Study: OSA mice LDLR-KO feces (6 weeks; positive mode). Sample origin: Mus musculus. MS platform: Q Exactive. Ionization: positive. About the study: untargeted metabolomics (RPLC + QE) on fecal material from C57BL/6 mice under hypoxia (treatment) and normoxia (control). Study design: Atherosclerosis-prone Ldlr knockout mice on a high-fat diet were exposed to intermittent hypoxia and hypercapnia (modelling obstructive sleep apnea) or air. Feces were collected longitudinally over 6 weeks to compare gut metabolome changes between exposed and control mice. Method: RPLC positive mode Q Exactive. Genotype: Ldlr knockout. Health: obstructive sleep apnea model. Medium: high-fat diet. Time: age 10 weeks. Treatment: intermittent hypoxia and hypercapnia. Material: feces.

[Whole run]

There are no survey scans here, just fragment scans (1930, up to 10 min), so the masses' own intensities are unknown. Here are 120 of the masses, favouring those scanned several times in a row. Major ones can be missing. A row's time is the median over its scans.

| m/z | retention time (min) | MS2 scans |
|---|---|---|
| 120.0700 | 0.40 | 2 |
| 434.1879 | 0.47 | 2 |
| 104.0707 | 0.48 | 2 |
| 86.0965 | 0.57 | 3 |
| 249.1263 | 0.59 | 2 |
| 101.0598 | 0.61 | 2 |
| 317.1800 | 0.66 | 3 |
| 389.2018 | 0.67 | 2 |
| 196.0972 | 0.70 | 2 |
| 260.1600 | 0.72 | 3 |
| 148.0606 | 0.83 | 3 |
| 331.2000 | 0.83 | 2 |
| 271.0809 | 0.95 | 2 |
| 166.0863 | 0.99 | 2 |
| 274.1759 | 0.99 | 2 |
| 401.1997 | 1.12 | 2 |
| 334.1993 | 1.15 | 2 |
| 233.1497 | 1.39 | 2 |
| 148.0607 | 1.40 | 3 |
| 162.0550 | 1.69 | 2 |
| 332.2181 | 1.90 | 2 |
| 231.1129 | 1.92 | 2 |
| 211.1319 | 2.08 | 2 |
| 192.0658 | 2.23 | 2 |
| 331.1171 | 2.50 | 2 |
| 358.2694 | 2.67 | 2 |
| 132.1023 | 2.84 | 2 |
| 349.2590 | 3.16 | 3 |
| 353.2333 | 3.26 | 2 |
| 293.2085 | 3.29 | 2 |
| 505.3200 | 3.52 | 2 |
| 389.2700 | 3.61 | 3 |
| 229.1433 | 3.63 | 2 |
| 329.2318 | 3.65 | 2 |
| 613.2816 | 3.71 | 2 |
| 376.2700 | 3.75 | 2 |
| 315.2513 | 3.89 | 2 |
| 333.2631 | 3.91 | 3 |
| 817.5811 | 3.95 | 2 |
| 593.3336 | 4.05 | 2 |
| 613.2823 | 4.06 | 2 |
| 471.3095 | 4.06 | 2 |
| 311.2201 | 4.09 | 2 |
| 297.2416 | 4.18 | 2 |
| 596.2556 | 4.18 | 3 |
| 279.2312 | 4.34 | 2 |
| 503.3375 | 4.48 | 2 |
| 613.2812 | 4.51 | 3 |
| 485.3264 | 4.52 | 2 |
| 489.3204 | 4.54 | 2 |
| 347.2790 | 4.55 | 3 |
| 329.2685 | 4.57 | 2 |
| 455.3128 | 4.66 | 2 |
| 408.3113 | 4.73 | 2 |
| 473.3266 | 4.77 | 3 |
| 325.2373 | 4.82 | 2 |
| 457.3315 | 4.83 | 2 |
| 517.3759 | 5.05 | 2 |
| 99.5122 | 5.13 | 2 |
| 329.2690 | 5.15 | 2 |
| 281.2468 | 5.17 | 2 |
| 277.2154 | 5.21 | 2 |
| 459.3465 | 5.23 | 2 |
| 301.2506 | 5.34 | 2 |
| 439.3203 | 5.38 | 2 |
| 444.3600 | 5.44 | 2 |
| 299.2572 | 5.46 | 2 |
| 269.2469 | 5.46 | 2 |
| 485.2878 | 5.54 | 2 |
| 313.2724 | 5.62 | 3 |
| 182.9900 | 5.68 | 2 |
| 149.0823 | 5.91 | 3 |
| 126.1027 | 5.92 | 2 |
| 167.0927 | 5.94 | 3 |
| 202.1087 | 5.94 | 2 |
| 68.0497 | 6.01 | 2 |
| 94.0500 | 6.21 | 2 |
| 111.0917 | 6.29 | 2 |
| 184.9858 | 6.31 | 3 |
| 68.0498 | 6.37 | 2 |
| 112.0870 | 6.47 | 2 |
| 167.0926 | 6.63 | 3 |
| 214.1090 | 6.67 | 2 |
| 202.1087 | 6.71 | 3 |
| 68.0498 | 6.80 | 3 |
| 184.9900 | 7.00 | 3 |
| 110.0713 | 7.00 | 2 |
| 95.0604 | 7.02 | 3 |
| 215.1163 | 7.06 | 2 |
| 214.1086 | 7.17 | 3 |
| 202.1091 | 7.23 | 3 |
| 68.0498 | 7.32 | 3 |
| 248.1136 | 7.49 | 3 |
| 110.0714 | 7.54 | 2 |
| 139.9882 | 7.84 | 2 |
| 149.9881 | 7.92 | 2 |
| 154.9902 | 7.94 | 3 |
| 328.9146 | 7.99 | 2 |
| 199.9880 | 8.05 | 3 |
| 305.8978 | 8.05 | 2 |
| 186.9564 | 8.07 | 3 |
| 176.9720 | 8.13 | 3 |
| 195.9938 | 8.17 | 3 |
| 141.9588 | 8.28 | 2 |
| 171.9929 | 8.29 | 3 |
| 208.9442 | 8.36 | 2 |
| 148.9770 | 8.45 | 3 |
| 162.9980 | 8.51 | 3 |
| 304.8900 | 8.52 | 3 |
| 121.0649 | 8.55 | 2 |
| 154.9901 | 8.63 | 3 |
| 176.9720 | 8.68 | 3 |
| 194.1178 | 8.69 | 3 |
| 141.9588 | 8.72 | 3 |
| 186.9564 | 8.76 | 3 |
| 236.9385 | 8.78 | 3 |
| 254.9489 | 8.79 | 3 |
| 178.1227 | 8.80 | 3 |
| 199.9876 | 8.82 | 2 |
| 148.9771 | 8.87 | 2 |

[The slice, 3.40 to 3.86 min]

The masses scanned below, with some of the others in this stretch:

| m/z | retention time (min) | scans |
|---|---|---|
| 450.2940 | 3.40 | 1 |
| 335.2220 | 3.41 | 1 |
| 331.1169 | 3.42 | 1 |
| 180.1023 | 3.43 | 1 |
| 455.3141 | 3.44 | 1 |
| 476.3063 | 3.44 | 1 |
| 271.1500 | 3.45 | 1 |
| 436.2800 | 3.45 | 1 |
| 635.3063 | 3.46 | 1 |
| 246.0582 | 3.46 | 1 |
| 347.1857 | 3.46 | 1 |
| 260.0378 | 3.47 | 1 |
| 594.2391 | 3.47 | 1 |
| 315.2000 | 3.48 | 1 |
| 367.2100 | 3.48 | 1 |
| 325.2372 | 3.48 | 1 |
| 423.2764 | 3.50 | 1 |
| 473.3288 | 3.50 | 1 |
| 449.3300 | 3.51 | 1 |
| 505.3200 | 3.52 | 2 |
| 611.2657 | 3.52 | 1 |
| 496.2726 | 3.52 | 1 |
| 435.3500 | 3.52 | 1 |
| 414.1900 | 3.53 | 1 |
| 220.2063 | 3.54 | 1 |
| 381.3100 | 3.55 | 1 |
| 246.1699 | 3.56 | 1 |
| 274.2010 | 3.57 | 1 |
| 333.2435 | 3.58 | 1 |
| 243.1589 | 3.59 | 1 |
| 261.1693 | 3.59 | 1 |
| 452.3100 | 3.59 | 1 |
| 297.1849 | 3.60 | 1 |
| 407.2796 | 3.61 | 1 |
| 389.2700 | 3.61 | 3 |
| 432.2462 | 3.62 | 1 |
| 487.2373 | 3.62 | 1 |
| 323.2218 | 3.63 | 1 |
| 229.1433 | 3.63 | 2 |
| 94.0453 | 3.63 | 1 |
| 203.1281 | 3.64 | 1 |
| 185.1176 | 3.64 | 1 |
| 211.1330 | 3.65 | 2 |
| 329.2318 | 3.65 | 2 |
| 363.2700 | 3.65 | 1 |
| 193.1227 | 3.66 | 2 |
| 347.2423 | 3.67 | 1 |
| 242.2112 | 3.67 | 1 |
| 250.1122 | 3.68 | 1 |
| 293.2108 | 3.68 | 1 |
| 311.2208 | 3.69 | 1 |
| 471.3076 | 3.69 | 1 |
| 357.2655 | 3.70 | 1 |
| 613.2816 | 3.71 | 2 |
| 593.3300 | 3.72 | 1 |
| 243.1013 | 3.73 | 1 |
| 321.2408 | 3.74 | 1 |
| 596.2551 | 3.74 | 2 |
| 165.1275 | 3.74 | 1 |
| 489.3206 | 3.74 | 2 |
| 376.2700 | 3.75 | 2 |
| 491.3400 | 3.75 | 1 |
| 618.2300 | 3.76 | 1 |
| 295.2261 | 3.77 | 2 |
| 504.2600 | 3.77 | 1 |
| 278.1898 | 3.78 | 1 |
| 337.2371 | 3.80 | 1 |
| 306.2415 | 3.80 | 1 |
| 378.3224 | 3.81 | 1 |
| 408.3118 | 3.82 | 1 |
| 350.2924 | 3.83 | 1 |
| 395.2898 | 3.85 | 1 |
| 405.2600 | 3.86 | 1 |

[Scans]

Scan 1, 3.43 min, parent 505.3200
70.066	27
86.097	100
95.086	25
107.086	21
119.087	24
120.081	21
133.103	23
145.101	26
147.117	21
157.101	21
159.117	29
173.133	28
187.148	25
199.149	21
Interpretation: Small ions: 173.133 C13H17+, 159.117 C12H15+, 157.101 C12H13+, 147.117 C11H15+, 145.101 C11H13+, 120.081 C8H10N+, 107.086 C8H11+, 95.086 C7H11+, 86.097 C5H12N+, 70.066 C4H8N+.

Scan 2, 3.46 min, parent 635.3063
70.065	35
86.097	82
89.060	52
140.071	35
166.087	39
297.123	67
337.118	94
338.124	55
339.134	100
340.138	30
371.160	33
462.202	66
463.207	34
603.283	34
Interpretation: Likely formula C34H42N4O8 ([M+H]+, ion C34H43N4O8+).
Candidates for C34H42N4O8 [M+H]+, with the chance of each: CCC1=C(C)C(Cc2[nH]c(C3c4[nH]c(CC5NC(=O)C(C)=C5CCO)c(C)c4C(=O)C3C(=O)OC)c(CCC(=O)O)c2C)NC1=O (in silico) 0.12 | something else 0.88
Fragment ions: m/z 70.065 C4H8N+ | m/z 86.097 C5H12N+ | m/z 140.071 C7H10NO2+ | m/z 166.087 C9H12NO2+ | m/z 297.123 C17H17N2O3+ | m/z 337.118 C19H17N2O4+ | m/z 338.124 C16H20NO7+ | m/z 339.134 C19H19N2O4+ | m/z 371.160 C20H23N2O5+ | m/z 462.202 C26H28N3O5+ (C8H15NO3 lost) | m/z 463.207 C23H31N2O8+ (C11H12N2 lost) | m/z 603.283 C33H39N4O7+ (CH4O lost)

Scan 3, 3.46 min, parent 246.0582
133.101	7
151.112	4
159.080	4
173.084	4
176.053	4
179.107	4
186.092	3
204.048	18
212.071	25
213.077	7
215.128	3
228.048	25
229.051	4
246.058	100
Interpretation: Likely formula C13H11NO2S ([M+H]+, ion C13H12NO2S+).
Fragment ions: m/z 159.080 C11H11O+ (C2HNOS lost) | m/z 173.084 C11H11NO+• | m/z 176.053 C10H10NS+ (C3H2O2 lost) | m/z 186.092 C12H12NO+ (COS lost) | m/z 204.048 C11H10NOS+ (C2H2O lost) | m/z 212.071 C13H10NO2+ (H2S lost) | m/z 228.048 C13H10NOS+ (H2O lost) | m/z 246.058 C13H12NO2S+ precursor

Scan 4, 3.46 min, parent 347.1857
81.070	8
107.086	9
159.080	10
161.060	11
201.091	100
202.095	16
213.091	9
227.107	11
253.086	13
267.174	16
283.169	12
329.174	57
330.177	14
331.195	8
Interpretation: Ion formula C20H27O5+; adduct and structure open.
Fragment ions: m/z 81.070 C6H9+ | m/z 107.086 C8H11+ | m/z 159.080 C11H11O+ (C9H16O4 lost) | m/z 161.060 C10H9O2+ (C10H18O3 lost) | m/z 201.091 C13H13O2+ (C7H14O3 lost) | m/z 213.091 C14H13O2+ (C6H14O3 lost) | m/z 227.107 C15H15O2+ (C5H12O3 lost) | m/z 267.174 C19H23O+ (CH4O4 lost) | m/z 283.169 C19H23O2+ (CH2O2 + H2O lost) | m/z 329.174 C20H25O4+ (H2O lost)

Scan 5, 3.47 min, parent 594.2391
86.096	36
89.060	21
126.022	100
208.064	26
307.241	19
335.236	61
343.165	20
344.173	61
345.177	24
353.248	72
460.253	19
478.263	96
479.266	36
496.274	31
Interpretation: Likely formula C26H43NO10S2 ([M+H]+, ion C26H44NO10S2+).
Fragment ions: m/z 86.096 C5H12N+ | m/z 89.060 C4H9O2+ | m/z 126.022 C2H8NO3S+ | m/z 208.064 C7H14NO4S+ | m/z 307.241 C23H31+ | m/z 335.236 C24H31O+ | m/z 353.248 C24H33O2+ | m/z 496.274 C26H42NO6S+ (H2O4S lost)

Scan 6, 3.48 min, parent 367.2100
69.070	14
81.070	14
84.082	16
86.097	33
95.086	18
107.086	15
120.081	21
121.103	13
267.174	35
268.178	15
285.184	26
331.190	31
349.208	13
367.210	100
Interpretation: Neutral losses: 2 H2O to 331.190. Small ions: 120.081 C8H10N+, 107.086 C8H11+, 95.086 C7H11+, 86.097 C5H12N+, 84.082 C5H10N+, 81.070 C6H9+, 69.070 C5H9+.

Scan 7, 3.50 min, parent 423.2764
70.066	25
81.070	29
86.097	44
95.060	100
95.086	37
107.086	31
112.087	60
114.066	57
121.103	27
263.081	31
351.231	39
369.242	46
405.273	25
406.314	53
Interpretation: Small ions: 107.086 C8H11+, 95.086 C7H11+, 95.060 C5H7N2+, 86.097 C5H12N+, 81.070 C6H9+, 70.066 C4H8N+.

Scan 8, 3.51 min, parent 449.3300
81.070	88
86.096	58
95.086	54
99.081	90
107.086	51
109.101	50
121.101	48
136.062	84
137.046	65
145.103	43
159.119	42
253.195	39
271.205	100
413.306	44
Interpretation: Small ions: 109.101 C8H13+, 107.086 C8H11+, 95.086 C7H11+, 86.096 C5H12N+, 81.070 C6H9+.

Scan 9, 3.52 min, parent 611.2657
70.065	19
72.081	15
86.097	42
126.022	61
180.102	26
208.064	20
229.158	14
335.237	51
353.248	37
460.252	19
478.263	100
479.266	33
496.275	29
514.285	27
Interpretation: Appears at about the same time as scan 5, and the two masses fit one molecule, C26H43NO10S2, as [M+H]+ there and [M+NH4]+ here. The ion is then C26H47N2O10S2+.
Fragment ions: m/z 70.065 C4H8N+ | m/z 72.081 C4H10N+ | m/z 86.097 C5H12N+ | m/z 126.022 C2H8NO3S+ | m/z 180.102 C10H14NO2+ | m/z 208.064 C7H14NO4S+ | m/z 229.158 C16H21O+ | m/z 460.252 C22H38NO9+ (C4H9NOS2 lost) | m/z 496.275 C23H46NO6S2+ (C3HNO4 lost) | m/z 514.285 C26H44NO7S+ (H3NO3S lost)

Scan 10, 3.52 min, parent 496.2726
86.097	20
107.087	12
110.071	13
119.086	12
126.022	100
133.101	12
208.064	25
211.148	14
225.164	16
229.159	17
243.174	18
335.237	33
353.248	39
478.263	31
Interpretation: Ion formula C26H42NO6S+; adduct and structure open. Class: Steroids and steroid derivatives.
Fragment ions: m/z 86.097 C5H12N+ | m/z 107.087 C8H11+ | m/z 119.086 C9H11+ | m/z 126.022 C2H8NO3S+ | m/z 133.101 C10H13+ | m/z 208.064 C7H14NO4S+ | m/z 211.148 C16H19+ | m/z 225.164 C17H21+ | m/z 229.159 C16H21O+ | m/z 243.174 C17H23O+ | m/z 335.237 C24H31O+ | m/z 353.248 C24H33O2+ | m/z 478.263 C26H40NO5S+ (H2O lost)

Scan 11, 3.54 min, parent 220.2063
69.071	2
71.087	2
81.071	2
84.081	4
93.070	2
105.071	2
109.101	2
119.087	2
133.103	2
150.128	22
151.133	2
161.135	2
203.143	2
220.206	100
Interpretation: Ion formula C15H26N+; adduct and structure open.
Fragment ions: m/z 69.071 C5H9+ (C10H17N lost) | m/z 71.087 C5H11+ (C10H15N lost) | m/z 81.071 C6H9+ (C9H17N lost) | m/z 84.081 C5H10N+ (C10H16 lost) | m/z 93.070 C7H9+ (C8H17N lost) | m/z 105.071 C8H9+ (C7H17N lost) | m/z 109.101 C8H13+ (C7H13N lost) | m/z 150.128 C10H16N+ (C5H10 lost) | m/z 220.206 C15H26N+ precursor

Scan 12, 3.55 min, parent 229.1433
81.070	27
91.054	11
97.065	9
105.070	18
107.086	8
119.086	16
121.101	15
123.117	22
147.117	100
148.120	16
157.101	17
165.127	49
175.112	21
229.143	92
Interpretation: Ion formula C12H21O4+; adduct and structure open.
Fragment ions: m/z 81.070 C6H9+ (C6H12O4 lost) | m/z 91.054 C7H7+ | m/z 97.065 C6H9O+ (C6H12O3 lost) | m/z 105.070 C8H9+ | m/z 107.086 C8H11+ (C4H10O4 lost) | m/z 119.086 C9H11+ | m/z 123.117 C9H15+ (C3H6O4 lost) | m/z 147.117 C11H15+ | m/z 157.101 C12H13+ | m/z 165.127 C11H17O+ (CH2O2 + H2O lost) | m/z 175.112 C12H15O+ (3 H2O lost) | m/z 229.143 C12H21O4+ precursor

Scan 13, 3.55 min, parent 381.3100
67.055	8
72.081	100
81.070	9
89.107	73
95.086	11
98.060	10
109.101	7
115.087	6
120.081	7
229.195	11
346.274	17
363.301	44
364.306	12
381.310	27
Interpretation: Likely formula C22H40N2O3 ([M+H]+, ion C22H41N2O3+).
Candidates for C22H40N2O3 [M+H]+, with the chance of each: CCCCCC(O)C=CC1CCC(=O)C1CCCCC(=O)NCCCCN (in silico) 0.11 | something else 0.89
Fragment ions: m/z 67.055 C5H7+ | m/z 72.081 C4H10N+ | m/z 81.070 C6H9+ | m/z 89.107 C4H13N2+ | m/z 95.086 C7H11+ | m/z 98.060 C5H8NO+ | m/z 109.101 C8H13+ | m/z 115.087 C5H11N2O+ | m/z 120.081 C8H10N+ | m/z 346.274 C22H36NO2+ (H2O + NH3 lost) | m/z 363.301 C22H39N2O2+ (H2O lost) | m/z 381.310 C22H41N2O3+ precursor

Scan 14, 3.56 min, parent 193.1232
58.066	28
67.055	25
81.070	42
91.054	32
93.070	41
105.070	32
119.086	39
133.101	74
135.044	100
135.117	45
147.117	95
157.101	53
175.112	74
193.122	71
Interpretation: Ion formula C12H17O2+; adduct and structure open.
Fragment ions: m/z 67.055 C5H7+ (C7H10O2 lost) | m/z 81.070 C6H9+ (C6H8O2 lost) | m/z 91.054 C7H7+ (C5H10O2 lost) | m/z 93.070 C7H9+ (C5H8O2 lost) | m/z 105.070 C8H9+ (C4H8O2 lost) | m/z 119.086 C9H11+ (C3H6O2 lost) | m/z 133.101 C10H13+ (C2H4O2 lost) | m/z 135.044 C8H7O2+ (C4H10 lost) | m/z 135.117 C10H15+ (C2H2O2 lost) | m/z 147.117 C11H15+ (CH2O2 lost) | m/z 157.101 C12H13+ (2 H2O lost) | m/z 175.112 C12H15O+ (H2O lost) | m/z 193.122 C12H17O2+ precursor

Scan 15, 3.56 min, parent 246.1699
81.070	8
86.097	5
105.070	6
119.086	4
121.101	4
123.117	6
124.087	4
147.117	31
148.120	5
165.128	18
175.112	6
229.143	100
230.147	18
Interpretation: Ion formula C12H24NO4+; adduct and structure open.
Fragment ions: m/z 81.070 C6H9+ (C6H15NO4 lost) | m/z 105.070 C8H9+ | m/z 119.086 C9H11+ | m/z 123.117 C9H15+ (C3H9NO4 lost) | m/z 147.117 C11H15+ | m/z 165.128 C11H17O+ | m/z 175.112 C12H15O+ | m/z 229.143 C12H21O4+ (NH3 lost)

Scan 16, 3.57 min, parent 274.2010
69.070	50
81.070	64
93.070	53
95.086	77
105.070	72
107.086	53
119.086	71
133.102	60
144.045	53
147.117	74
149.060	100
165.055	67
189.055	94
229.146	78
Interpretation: Small ions: 95.086 C7H11+, 81.070 C6H9+, 69.070 C5H9+.

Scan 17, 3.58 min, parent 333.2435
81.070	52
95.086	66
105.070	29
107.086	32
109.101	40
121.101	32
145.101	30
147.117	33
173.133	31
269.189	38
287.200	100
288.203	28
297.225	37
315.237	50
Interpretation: Likely formula C21H32O3 ([M+H]+, ion C21H33O3+).
Fragment ions: m/z 81.070 C6H9+ | m/z 95.086 C7H11+ | m/z 105.070 C8H9+ | m/z 107.086 C8H11+ | m/z 109.101 C8H13+ | m/z 145.101 C11H13+ (C10H20O3 lost) | m/z 147.117 C11H15+ (C10H18O3 lost) | m/z 173.133 C13H17+ (C8H16O3 lost) | m/z 269.189 C19H25O+ | m/z 287.200 C19H27O2+ (C2H6O lost)

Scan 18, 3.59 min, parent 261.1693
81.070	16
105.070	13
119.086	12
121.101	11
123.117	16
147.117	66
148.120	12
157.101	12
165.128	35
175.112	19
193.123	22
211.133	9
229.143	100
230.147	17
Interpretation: Likely formula C13H24O5 ([M+H]+, ion C13H25O5+).
Candidates for C13H24O5 [M+H]+, with the chance of each: COC(=O)CCCCCCCCC(O)CC(=O)O (in silico) 0.08 | 3-methoxydodecanedioic acid, COC(CCCCCCCCC(=O)O)CC(=O)O 0.04 | something else 0.88
Fragment ions: m/z 81.070 C6H9+ (C7H16O5 lost) | m/z 105.070 C8H9+ | m/z 119.086 C9H11+ | m/z 123.117 C9H15+ (C4H10O5 lost) | m/z 147.117 C11H15+ | m/z 157.101 C12H13+ | m/z 165.128 C11H17O+ | m/z 175.112 C12H15O+ | m/z 193.123 C12H17O2+ | m/z 211.133 C12H19O3+ | m/z 229.143 C12H21O4+ (CH4O lost)

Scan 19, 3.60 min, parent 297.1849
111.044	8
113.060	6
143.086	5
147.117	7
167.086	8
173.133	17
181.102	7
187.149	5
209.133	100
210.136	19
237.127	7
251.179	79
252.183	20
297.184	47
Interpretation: Ion formula C20H25O2+; adduct and structure open.
Fragment ions: m/z 111.044 C6H7O2+ (C14H18 lost) | m/z 113.060 C6H9O2+ (C14H16 lost) | m/z 143.086 C11H11+ (C9H14O2 lost) | m/z 147.117 C11H15+ (C9H10O2 lost) | m/z 167.086 C13H11+ (C7H14O2 lost) | m/z 173.133 C13H17+ (C7H8O2 lost) | m/z 181.102 C14H13+ (C6H12O2 lost) | m/z 187.149 C14H19+ (C6H6O2 lost) | m/z 209.133 C16H17+ (C4H8O2 lost) | m/z 237.127 C17H17O+ (C3H8O lost) | m/z 251.179 C19H23+ (CH2O2 lost) | m/z 297.184 C20H25O2+ precursor

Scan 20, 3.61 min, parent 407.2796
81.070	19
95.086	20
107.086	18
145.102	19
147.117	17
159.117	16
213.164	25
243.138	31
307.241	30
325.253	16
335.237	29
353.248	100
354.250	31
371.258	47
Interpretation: Likely 3-alpha-7-beta-12-keto, CC(CCC(=O)O)C1CCC2C3C(O)CC4CC(O)CCC4(C)C3CC(=O)C12C (C24H38O5, [M+H]+).
Candidates for C24H38O5 [M+H]+, with the chance of each: 3-alpha-7-beta-12-keto, CC(CCC(=O)O)C1CCC2C3C(O)CC4CC(O)CCC4(C)C3CC(=O)C12C 0.72 | something else 0.28
Fragment ions: m/z 81.070 C6H9+ | m/z 95.086 C7H11+ | m/z 107.086 C8H11+ | m/z 145.102 C11H13+ | m/z 147.117 C11H15+ | m/z 159.117 C12H15+ | m/z 213.164 C16H21+ (C8H18O5 lost) | m/z 307.241 C23H31+ | m/z 325.253 C23H33O+ | m/z 335.237 C24H31O+ | m/z 353.248 C24H33O2+ (3 H2O lost) | m/z 371.258 C24H35O3+ (2 H2O lost)

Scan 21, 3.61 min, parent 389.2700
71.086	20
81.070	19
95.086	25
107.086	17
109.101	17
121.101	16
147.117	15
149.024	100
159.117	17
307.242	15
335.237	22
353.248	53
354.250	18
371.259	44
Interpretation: Elutes with scan 20, and the two masses fit one molecule, C24H38O5, as [M+H]+ there and [M+H-H2O]+ here. So this ion is probably C24H37O4+.
Fragment ions: m/z 71.086 C5H11+ | m/z 81.070 C6H9+ | m/z 95.086 C7H11+ | m/z 107.086 C8H11+ | m/z 109.101 C8H13+ | m/z 147.117 C11H15+ | m/z 149.024 C8H5O3+ | m/z 159.117 C12H15+ | m/z 307.242 C23H31+ | m/z 335.237 C24H31O+ (3 H2O lost) | m/z 353.248 C24H33O2+ (2 H2O lost) | m/z 371.259 C24H35O3+ (H2O lost)

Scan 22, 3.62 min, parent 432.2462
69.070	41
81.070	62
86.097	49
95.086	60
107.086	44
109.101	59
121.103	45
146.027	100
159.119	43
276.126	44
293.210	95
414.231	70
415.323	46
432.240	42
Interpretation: Small ions: 109.101 C8H13+, 107.086 C8H11+, 95.086 C7H11+, 86.097 C5H12N+, 81.070 C6H9+, 69.070 C5H9+.

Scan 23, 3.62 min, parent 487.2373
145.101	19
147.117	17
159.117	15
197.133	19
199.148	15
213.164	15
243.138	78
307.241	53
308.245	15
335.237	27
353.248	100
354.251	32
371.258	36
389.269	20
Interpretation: Likely formula C24H38O8S ([M+H]+, ion C24H39O8S+).
Fragment ions: m/z 145.101 C11H13+ | m/z 147.117 C11H15+ | m/z 159.117 C12H15+ | m/z 197.133 C15H17+ | m/z 199.148 C15H19+ | m/z 213.164 C16H21+ | m/z 243.138 C16H19O2+ | m/z 307.241 C23H31+ | m/z 389.269 C24H37O4+ (H2O4S lost)

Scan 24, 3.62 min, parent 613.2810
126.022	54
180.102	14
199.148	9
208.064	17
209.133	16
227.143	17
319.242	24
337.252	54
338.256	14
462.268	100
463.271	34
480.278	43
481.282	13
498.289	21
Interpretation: [M+NH4]+ of C26H45NO10S2; a weak lead is 3-Sulfocholyltaurine, CC(CCC(=O)NCCS(=O)(=O)O)C1CCC2C3C(O)CC4CC(OS(=O)(=O)O)CCC4(C)C3CC(O)C12C or something close to it. Class: Steroids and steroid derivatives.
Candidates for C26H45NO10S2 [M+NH4]+, with the chance of each: 3-Sulfocholyltaurine, CC(CCC(=O)NCCS(=O)(=O)O)C1CCC2C3C(O)CC4CC(OS(=O)(=O)O)CCC4(C)C3CC(O)C12C 0.28 | CC(CCC(=O)NCCS(=O)(=O)O)C1CCC2C3C(OS(=O)(=O)O)CC4CC(O)CCC4(C)C3CC(O)C12C 0.14 | CC(CCC(=O)NCCS(=O)(=O)O)C1CCC2C3C(O)CC4CC(O)CCC4(C)C3CC(OS(=O)(=O)O)C12C (in silico) 0.03 | something else 0.55
Fragment ions: m/z 126.022 C2H8NO3S+ | m/z 180.102 C10H14NO2+ | m/z 199.148 C15H19+ | m/z 208.064 C7H14NO4S+ | m/z 227.143 C16H19O+ | m/z 498.289 C23H48NO6S2+ (C3HNO4 lost)

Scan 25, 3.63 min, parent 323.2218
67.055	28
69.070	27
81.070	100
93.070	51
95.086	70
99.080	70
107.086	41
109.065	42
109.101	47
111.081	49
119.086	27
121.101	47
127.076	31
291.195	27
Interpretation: Neutral losses: CH4O to 291.195. Small ions: 119.086 C9H11+, 109.101 C8H13+, 107.086 C8H11+, 95.086 C7H11+, 93.070 C7H9+, 81.070 C6H9+, 69.070 C5H9+, 67.055 C5H7+.

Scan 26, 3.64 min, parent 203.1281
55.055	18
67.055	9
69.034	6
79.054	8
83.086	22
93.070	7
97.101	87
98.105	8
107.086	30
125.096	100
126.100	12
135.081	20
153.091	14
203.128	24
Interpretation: [M+H]+ of C10H18O4; best candidate, uncertain: COC(=O)CCCCCCCC(=O)O.
Candidates for C10H18O4 [M+H]+, with the chance of each: COC(=O)CCCCCCCC(=O)O 0.57 | Sebacic acid, O=C(O)CCCCCCCCC(=O)O 0.09 | something else 0.34
Fragment ions: m/z 55.055 C4H7+ (C6H12O4 lost) | m/z 67.055 C5H7+ (C5H12O4 lost) | m/z 69.034 C4H5O+ (C6H14O3 lost) | m/z 79.054 C6H7+ | m/z 83.086 C6H11+ (C4H8O4 lost) | m/z 93.070 C7H9+ | m/z 97.101 C7H13+ (C3H6O4 lost) | m/z 107.086 C8H11+ | m/z 125.096 C8H13O+ (C2H6O3 lost) | m/z 135.081 C9H11O+ | m/z 153.091 C9H13O2+ | m/z 203.128 C10H19O4+ precursor

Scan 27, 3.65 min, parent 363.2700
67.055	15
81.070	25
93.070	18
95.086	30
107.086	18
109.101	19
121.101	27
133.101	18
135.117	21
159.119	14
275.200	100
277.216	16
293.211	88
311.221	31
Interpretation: Small ions: 135.117 C10H15+, 133.101 C10H13+, 109.101 C8H13+, 107.086 C8H11+, 95.086 C7H11+, 93.070 C7H9+, 81.070 C6H9+, 67.055 C5H7+.

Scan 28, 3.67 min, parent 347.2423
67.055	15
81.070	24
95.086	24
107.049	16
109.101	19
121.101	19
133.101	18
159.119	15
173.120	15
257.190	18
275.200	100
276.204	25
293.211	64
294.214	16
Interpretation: Likely formula C18H34O6 ([M+H]+, ion C18H35O6+).
Fragment ions: m/z 67.055 C5H7+ | m/z 81.070 C6H9+ | m/z 95.086 C7H11+ | m/z 107.049 C7H7O+ | m/z 109.101 C8H13+ | m/z 133.101 C10H13+ | m/z 257.190 C18H25O+ | m/z 275.200 C18H27O2+ | m/z 293.211 C18H29O3+ (3 H2O lost)

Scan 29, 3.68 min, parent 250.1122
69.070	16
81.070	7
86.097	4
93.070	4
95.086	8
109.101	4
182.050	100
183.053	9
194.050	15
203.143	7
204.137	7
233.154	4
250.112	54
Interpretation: [M+H]+ of C11H15N5S; best candidate, uncertain: N-(3-methylbut-2-enyl)-2-methylsulfanyl-7H-purin-6-amine, CSc1nc(NCC=C(C)C)c2[nH]cnc2n1.
Candidates for C11H15N5S [M+H]+, with the chance of each: N-(3-methylbut-2-enyl)-2-methylsulfanyl-7H-purin-6-amine, CSc1nc(NCC=C(C)C)c2[nH]cnc2n1 0.64 | something else 0.36
Fragment ions: m/z 69.070 C5H9+ (C6H7N5S lost) | m/z 81.070 C6H9+ (C5H7N5S lost) | m/z 86.097 C5H12N+ (C6H4N4S lost) | m/z 93.070 C7H9+ (C4H7N5S lost) | m/z 95.086 C7H11+ (C4H5N5S lost) | m/z 109.101 C8H13+ (C3H3N5S lost) | m/z 182.050 C6H8N5S+ (C5H8 lost) | m/z 194.050 C7H8N5S+ (C4H8 lost) | m/z 250.112 C11H16N5S+ precursor

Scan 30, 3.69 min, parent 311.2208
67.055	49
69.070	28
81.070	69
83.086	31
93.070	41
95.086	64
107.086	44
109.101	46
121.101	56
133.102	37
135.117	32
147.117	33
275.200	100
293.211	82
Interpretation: Appears at about the same time as scan 28, and together they fit one molecule, C18H34O6, as [M+H]+ there and [M+H-2H2O]+ here. The ion is then C18H31O4+.
Fragment ions: m/z 67.055 C5H7+ | m/z 69.070 C5H9+ | m/z 81.070 C6H9+ | m/z 83.086 C6H11+ | m/z 93.070 C7H9+ | m/z 95.086 C7H11+ | m/z 107.086 C8H11+ | m/z 109.101 C8H13+ | m/z 133.102 C10H13+ (C8H18O4 lost) | m/z 135.117 C10H15+ (C8H16O4 lost) | m/z 147.117 C11H15+ (C7H16O4 lost) | m/z 275.200 C18H27O2+ (2 H2O lost) | m/z 293.211 C18H29O3+ (H2O lost)

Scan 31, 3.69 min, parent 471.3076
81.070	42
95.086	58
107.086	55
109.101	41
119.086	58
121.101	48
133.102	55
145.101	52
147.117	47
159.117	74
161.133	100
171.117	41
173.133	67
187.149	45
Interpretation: Small ions: 173.133 C13H17+, 171.117 C13H15+, 161.133 C12H17+, 159.117 C12H15+, 147.117 C11H15+, 145.101 C11H13+, 133.102 C10H13+, 119.086 C9H11+, 109.101 C8H13+, 107.086 C8H11+, 95.086 C7H11+, 81.070 C6H9+.

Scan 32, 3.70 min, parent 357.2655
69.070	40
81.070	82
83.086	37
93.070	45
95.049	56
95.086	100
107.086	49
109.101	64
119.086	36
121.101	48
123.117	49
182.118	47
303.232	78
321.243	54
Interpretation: Neutral losses: 2 H2O to 321.243. Small ions: 123.117 C9H15+, 119.086 C9H11+, 109.101 C8H13+, 107.086 C8H11+, 95.086 C7H11+, 93.070 C7H9+, 83.086 C6H11+, 81.070 C6H9+, 69.070 C5H9+.

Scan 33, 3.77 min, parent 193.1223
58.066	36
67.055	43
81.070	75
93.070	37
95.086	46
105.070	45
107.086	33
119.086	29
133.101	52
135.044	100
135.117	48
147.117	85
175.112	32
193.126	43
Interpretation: Ion formula C12H17O2+; adduct and structure open. This scan alone may not settle the call.
Fragment ions: m/z 67.055 C5H7+ (C7H10O2 lost) | m/z 81.070 C6H9+ (C6H8O2 lost) | m/z 93.070 C7H9+ (C5H8O2 lost) | m/z 95.086 C7H11+ (C5H6O2 lost) | m/z 105.070 C8H9+ (C4H8O2 lost) | m/z 107.086 C8H11+ (C4H6O2 lost) | m/z 119.086 C9H11+ (C3H6O2 lost) | m/z 133.101 C10H13+ (C2H4O2 lost) | m/z 135.044 C8H7O2+ (C4H10 lost) | m/z 135.117 C10H15+ (C2H2O2 lost) | m/z 147.117 C11H15+ (CH2O2 lost) | m/z 175.112 C12H15O+ (H2O lost)

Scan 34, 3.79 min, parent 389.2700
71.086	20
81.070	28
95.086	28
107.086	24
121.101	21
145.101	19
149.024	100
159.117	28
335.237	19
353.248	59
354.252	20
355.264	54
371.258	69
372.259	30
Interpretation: Appears at about the same time as scan 20, and together they fit one molecule, C24H38O5, as [M+H]+ there and [M+H-H2O]+ here. The ion is then C24H37O4+.
Fragment ions: m/z 71.086 C5H11+ | m/z 81.070 C6H9+ | m/z 95.086 C7H11+ | m/z 107.086 C8H11+ | m/z 145.101 C11H13+ | m/z 149.024 C8H5O3+ | m/z 159.117 C12H15+ | m/z 335.237 C24H31O+ (3 H2O lost) | m/z 353.248 C24H33O2+ (2 H2O lost) | m/z 371.258 C24H35O3+ (H2O lost)

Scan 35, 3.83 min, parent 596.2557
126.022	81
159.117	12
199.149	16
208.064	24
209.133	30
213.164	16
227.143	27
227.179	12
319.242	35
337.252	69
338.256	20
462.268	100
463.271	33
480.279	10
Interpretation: This mass peaks at the same time as that of scan 24, and the two masses fit one molecule, C26H45NO10S2, as [M+NH4]+ there and [M+H]+ here. [M+H]+ of C26H45NO10S2; a weak lead is 3-Sulfocholyltaurine, CC(CCC(=O)NCCS(=O)(=O)O)C1CCC2C3C(O)CC4CC(OS(=O)(=O)O)CCC4(C)C3CC(O)C12C or something close to it.
Candidates for C26H45NO10S2 [M+H]+, with the chance of each: 3-Sulfocholyltaurine, CC(CCC(=O)NCCS(=O)(=O)O)C1CCC2C3C(O)CC4CC(OS(=O)(=O)O)CCC4(C)C3CC(O)C12C 0.40 | CC(CCC(=O)NCCS(=O)(=O)O)C1CCC2C3C(OS(=O)(=O)O)CC4CC(O)CCC4(C)C3CC(O)C12C 0.13 | CC(CCC(=O)NCCS(=O)(=O)O)C1CCC2C3C(OS(=O)(=O)O)C(O)C4CC(O)CCC4(C)C3CCC12C 0.06 | something else 0.41
Fragment ions: m/z 126.022 C2H8NO3S+ | m/z 159.117 C12H15+ | m/z 199.149 C15H19+ | m/z 208.064 C7H14NO4S+ | m/z 209.133 C16H17+ | m/z 213.164 C16H21+ | m/z 227.143 C16H19O+ | m/z 227.179 C17H23+ | m/z 319.242 C24H31+ | m/z 337.252 C24H33O+

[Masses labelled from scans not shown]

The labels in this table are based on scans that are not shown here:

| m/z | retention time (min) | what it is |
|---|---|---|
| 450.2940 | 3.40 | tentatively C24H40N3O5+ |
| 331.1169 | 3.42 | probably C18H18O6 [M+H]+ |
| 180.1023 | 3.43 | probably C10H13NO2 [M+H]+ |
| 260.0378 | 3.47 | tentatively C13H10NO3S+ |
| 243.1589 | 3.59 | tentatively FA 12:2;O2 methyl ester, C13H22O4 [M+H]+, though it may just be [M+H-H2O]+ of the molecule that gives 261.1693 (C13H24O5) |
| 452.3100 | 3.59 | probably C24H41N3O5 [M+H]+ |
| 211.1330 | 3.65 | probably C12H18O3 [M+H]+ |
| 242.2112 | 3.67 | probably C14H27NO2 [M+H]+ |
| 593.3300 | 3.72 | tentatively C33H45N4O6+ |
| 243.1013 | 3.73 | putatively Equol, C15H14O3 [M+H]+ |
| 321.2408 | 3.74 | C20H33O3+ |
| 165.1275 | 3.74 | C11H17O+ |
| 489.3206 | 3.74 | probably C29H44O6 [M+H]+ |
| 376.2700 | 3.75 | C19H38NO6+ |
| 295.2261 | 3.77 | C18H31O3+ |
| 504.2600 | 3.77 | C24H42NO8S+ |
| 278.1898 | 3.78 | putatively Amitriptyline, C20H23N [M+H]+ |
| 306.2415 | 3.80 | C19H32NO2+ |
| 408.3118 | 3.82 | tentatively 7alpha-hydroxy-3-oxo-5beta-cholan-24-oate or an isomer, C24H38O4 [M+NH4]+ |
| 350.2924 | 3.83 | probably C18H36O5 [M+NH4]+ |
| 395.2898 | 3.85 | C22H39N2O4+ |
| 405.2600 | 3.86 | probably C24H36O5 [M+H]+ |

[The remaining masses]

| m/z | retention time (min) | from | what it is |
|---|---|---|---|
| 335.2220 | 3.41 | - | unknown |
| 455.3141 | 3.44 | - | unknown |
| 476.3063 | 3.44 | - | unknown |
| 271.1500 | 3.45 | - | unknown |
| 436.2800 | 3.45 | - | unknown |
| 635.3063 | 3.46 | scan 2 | probably C34H42N4O8 [M+H]+ |
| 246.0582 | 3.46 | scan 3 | probably C13H11NO2S [M+H]+ |
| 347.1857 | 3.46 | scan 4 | C20H27O5+ |
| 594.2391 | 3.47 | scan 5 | probably C26H43NO10S2 [M+H]+ |
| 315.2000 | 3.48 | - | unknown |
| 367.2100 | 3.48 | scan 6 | unknown |
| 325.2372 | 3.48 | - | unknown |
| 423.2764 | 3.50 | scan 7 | unknown |
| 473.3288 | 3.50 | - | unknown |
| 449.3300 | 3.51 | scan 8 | unknown |
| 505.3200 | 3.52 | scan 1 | unknown |
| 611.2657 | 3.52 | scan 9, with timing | probably [M+NH4]+ of the molecule that gives 594.2391 (C26H43NO10S2) |
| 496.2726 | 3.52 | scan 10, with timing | C26H42NO6S+, though it may just be [M+2Na-H]+ of the molecule that gives 452.3100 (C24H41N3O5) |
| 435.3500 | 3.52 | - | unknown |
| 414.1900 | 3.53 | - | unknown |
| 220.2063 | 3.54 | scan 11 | C15H26N+ |
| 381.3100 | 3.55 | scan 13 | probably C22H40N2O3 [M+H]+ |
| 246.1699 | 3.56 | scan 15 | C12H24NO4+ |
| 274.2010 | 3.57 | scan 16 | unknown |
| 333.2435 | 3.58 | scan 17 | probably C21H32O3 [M+H]+ |
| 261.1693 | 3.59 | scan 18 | probably C13H24O5 [M+H]+ |
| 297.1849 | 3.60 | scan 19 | C20H25O2+ |
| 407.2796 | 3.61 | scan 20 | likely 3-alpha-7-beta-12-keto, C24H38O5 [M+H]+ |
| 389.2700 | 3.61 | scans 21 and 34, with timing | probably [M+H-H2O]+ of the molecule that gives 407.2796 (likely 3-alpha-7-beta-12-keto) |
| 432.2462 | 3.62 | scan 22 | unknown |
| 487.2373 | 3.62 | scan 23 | probably C24H38O8S [M+H]+ |
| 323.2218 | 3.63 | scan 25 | unknown |
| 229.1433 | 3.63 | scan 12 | C12H21O4+ |
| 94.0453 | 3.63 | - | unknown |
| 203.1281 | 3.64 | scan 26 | tentatively COC(=O)CCCCCCCC(=O)O, C10H18O4 [M+H]+ |
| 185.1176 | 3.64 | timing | probably [M+H-H2O]+ of the molecule that gives 203.1281 (tentatively COC(=O)CCCCCCCC(=O)O) |
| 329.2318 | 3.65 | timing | probably [M+H-H2O]+ of the molecule that gives 347.2423 (C18H34O6) |
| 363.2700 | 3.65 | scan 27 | unknown |
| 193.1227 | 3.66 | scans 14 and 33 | C12H17O2+ |
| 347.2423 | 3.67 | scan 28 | probably C18H34O6 [M+H]+ |
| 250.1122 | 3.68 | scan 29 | tentatively N-(3-methylbut-2-enyl)-2-methylsulfanyl-7H-purin-6-amine, C11H15N5S [M+H]+ |
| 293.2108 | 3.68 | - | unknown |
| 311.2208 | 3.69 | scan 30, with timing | probably [M+H-2H2O]+ of the molecule that gives 347.2423 (C18H34O6) |
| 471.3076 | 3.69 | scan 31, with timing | probably [M+H-H2O]+ of the molecule that gives 489.3206 (C29H44O6) |
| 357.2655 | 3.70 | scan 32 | unknown |
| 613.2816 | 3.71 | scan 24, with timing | probably [M+NH4]+ of the molecule that gives 596.2551 (tentatively 3-Sulfocholyltaurine or an isomer) |
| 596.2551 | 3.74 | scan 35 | tentatively 3-Sulfocholyltaurine or an isomer, C26H45NO10S2 [M+H]+ |
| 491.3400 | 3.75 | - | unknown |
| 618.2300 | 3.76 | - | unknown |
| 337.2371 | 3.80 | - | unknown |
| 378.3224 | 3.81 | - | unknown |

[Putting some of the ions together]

- At 3.47 min, 2 masses probably come from one molecule, C26H43NO10S2: 594.2391 [M+H]+ and 611.2657 [M+NH4]+.
- At 3.61 min, 2 masses probably come from one molecule, likely 3-alpha-7-beta-12-keto (C24H38O5): 407.2796 [M+H]+ and 389.2700 [M+H-H2O]+.
- At 3.64 min, 2 masses probably come from one molecule, tentatively COC(=O)CCCCCCCC(=O)O (C10H18O4): 203.1281 [M+H]+ and 185.1176 [M+H-H2O]+.
- At 3.67 min, 3 masses probably come from one molecule, C18H34O6: 347.2423 [M+H]+, 329.2318 [M+H-H2O]+ and 311.2208 [M+H-2H2O]+.
- At 3.74 min, 2 masses probably come from one molecule, tentatively 3-Sulfocholyltaurine or an isomer (C26H45NO10S2): 596.2551 [M+H]+ and 613.2816 [M+NH4]+.
- At 3.74 min, 2 masses probably come from one molecule, C29H44O6: 489.3206 [M+H]+ and 471.3076 [M+H-H2O]+.